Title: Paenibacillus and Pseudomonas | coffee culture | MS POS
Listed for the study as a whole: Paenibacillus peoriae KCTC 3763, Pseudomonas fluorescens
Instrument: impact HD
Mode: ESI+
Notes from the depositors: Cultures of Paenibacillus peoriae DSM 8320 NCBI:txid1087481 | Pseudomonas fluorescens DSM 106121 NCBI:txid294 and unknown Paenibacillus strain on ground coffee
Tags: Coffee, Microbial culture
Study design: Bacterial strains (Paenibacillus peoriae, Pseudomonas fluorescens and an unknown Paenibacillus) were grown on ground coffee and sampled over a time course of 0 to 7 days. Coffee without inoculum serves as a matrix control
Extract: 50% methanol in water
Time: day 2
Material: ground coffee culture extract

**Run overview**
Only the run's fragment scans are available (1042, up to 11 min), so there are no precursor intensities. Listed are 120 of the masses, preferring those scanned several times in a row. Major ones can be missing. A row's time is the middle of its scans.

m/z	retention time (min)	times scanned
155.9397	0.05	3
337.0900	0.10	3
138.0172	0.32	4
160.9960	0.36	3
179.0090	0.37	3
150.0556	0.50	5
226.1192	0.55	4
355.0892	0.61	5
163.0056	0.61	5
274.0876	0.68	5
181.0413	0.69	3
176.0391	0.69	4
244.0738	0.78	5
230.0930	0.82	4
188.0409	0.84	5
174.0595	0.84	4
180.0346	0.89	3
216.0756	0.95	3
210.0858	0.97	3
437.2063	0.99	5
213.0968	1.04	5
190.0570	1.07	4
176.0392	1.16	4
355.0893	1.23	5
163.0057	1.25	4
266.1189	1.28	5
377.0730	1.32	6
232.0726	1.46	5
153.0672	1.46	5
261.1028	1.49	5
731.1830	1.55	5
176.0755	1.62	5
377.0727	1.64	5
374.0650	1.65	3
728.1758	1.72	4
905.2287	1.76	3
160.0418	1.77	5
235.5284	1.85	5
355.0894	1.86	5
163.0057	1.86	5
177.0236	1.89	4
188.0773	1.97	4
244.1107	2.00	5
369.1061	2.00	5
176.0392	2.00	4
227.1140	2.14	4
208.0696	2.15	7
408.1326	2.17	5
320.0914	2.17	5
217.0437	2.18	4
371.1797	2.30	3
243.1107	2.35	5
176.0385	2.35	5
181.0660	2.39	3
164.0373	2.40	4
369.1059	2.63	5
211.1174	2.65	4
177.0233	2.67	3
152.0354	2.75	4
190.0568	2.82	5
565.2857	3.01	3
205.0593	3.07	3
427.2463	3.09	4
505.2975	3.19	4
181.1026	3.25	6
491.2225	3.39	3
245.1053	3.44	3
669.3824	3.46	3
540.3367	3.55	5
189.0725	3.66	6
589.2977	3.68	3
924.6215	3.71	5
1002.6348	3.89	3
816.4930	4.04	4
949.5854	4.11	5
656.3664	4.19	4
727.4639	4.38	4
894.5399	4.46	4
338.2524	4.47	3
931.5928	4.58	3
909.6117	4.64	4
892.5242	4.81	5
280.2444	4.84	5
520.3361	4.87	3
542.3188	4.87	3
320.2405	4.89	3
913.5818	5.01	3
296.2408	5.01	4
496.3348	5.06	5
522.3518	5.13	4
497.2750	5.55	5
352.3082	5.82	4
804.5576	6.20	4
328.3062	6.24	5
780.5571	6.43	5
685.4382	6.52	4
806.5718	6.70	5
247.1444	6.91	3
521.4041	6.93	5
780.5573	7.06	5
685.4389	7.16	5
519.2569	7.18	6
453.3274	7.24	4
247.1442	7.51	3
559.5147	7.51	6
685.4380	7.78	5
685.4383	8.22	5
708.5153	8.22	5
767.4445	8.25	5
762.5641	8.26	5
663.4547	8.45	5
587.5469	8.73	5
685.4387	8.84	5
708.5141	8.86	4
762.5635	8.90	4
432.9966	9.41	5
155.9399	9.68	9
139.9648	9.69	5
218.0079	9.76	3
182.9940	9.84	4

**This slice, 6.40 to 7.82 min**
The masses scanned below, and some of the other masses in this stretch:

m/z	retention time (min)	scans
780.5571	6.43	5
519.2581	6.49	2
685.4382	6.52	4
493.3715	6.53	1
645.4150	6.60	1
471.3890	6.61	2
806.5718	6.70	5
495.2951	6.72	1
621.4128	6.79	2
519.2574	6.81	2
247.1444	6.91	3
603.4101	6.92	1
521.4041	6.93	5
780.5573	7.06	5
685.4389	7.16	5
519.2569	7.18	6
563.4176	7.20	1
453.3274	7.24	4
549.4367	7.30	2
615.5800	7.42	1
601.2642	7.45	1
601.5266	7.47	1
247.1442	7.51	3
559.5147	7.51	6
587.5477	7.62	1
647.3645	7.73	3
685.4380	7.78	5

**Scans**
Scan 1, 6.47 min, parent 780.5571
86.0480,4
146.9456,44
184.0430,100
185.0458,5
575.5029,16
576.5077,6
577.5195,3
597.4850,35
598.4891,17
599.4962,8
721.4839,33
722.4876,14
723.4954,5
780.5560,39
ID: Tentatively the lipid PC 34:2 (C42H80NO8P, [M+Na]+). (p = 0.50).
Assigned peaks:
  146.9456: CHNaO5P+
  723.4954: C39H73NaO8P+ (loss of C3H7N)
  780.5560: C42H80NNaO8P+ precursor

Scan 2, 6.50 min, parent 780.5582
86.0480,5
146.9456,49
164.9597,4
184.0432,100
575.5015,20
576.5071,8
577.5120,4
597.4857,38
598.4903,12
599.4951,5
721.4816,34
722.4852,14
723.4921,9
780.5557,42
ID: Tentatively the lipid PC 34:2 (C42H80NO8P, [M+Na]+). (p = 0.50).
Assigned peaks:
  146.9456: CHNaO5P+
  721.4816: C39H71NaO8P+ (loss of C3H9N)
  723.4921: C39H73NaO8P+ (loss of C3H7N)
  780.5557: C42H80NNaO8P+ precursor

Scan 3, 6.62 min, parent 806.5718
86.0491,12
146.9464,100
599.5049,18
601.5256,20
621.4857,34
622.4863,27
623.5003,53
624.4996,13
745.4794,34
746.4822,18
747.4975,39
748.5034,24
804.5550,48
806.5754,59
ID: Ion formula probably C46H81NO8P+.

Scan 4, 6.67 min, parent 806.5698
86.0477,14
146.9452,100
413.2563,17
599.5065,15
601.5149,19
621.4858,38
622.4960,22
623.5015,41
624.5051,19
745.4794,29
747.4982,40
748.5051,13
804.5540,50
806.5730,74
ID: Ion formula probably C46H81NO8P+. (p = 0.72).
Assigned peaks:
  599.5065: C39H67O4+
  747.4982: C43H72O8P+ (loss of C3H9N)
  748.5051: C43H73O8P+•
  806.5730: C46H81NO8P+ precursor

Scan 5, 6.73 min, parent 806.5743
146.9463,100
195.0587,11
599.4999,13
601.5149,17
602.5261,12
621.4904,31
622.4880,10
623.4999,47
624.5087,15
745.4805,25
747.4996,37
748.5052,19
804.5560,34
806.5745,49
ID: Ion formula probably C46H81NO8P+. (p = 0.72).
Assigned peaks:
  599.4999: C39H67O4+
  747.4996: C43H72O8P+ (loss of C3H9N)
  748.5052: C43H73O8P+•
  806.5745: C46H81NO8P+ precursor

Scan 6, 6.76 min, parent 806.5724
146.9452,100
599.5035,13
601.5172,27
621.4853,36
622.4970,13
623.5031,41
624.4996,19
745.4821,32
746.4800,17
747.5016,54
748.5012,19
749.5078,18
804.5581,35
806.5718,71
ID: Ion formula probably C46H81NO8P+.

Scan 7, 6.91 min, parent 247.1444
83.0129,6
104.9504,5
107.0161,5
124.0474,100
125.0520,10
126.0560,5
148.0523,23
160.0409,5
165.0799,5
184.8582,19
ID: Low-mass fragments fit 126.0560 C6H8NO2+, 83.0129 C4H3O2+.

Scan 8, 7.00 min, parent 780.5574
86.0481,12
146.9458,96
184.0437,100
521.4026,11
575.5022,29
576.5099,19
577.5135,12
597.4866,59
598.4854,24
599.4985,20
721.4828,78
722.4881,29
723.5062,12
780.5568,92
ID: Ion formula probably C42H80NNaO8P+. (p = 0.59).
Assigned peaks:
  146.9458: CHNaO5P+
  721.4828: C39H71NaO8P+ (loss of C3H9N)
  780.5568: C42H80NNaO8P+ precursor

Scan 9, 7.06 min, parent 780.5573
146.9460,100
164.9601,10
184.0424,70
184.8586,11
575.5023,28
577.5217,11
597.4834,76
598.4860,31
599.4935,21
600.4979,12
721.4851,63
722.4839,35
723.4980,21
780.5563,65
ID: Ion formula probably C42H80NNaO8P+. (p = 0.59).
Assigned peaks:
  146.9460: CHNaO5P+
  722.4839: C39H72NaO8P+•
  780.5563: C42H80NNaO8P+ precursor

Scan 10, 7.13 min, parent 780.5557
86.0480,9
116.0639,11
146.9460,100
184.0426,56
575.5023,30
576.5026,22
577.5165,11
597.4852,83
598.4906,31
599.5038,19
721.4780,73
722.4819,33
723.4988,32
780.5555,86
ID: Ion formula probably C42H80NNaO8P+. (p = 0.59). Class: Glycerophospholipids.
Assigned peaks:
  146.9460: CHNaO5P+
  721.4780: C39H71NaO8P+ (loss of C3H9N)
  780.5555: C42H80NNaO8P+ precursor

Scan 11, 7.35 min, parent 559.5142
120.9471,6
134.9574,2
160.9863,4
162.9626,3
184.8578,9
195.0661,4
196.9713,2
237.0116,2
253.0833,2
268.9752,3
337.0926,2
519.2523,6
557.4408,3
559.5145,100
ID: Likely inorganic or metal-containing ion. A better scan would help confirm this. (p = 0.68)

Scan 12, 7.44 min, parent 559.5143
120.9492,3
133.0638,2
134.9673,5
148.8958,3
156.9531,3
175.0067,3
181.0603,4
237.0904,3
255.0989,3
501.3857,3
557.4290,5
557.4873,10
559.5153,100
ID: Likely inorganic or metal-containing ion. A better scan would help confirm this. (p = 0.73)

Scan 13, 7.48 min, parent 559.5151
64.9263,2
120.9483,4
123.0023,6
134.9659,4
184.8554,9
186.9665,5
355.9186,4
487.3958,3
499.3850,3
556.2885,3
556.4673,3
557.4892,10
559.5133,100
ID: Likely inorganic or metal-containing ion. A better scan would help confirm this. (p = 0.73)

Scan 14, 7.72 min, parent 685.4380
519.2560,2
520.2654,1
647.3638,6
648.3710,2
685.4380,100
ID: Ion formula probably C42H63NaO4P+. Another ion of the same compound would help confirm this.

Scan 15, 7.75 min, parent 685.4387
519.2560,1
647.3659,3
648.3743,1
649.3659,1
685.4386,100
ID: Ion formula probably C42H63NaO4P+. Another ion of the same compound would help confirm this.

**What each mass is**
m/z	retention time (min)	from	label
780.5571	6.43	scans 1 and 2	tentatively PC 34:2, C42H80NO8P [M+Na]+
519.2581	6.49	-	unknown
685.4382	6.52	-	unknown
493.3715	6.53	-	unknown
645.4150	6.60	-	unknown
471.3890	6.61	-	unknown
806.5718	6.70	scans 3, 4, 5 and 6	tentatively C46H81NO8P+
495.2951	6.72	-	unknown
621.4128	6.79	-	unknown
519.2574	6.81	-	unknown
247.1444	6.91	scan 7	unknown
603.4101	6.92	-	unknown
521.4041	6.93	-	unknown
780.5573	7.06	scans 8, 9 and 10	tentatively C42H80NNaO8P+
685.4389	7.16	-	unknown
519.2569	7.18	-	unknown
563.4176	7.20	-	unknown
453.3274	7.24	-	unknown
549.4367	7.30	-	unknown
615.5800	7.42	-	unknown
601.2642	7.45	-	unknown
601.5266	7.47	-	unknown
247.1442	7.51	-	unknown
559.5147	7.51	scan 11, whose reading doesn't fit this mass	unknown
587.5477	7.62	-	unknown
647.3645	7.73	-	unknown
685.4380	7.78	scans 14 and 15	tentatively C42H63NaO4P+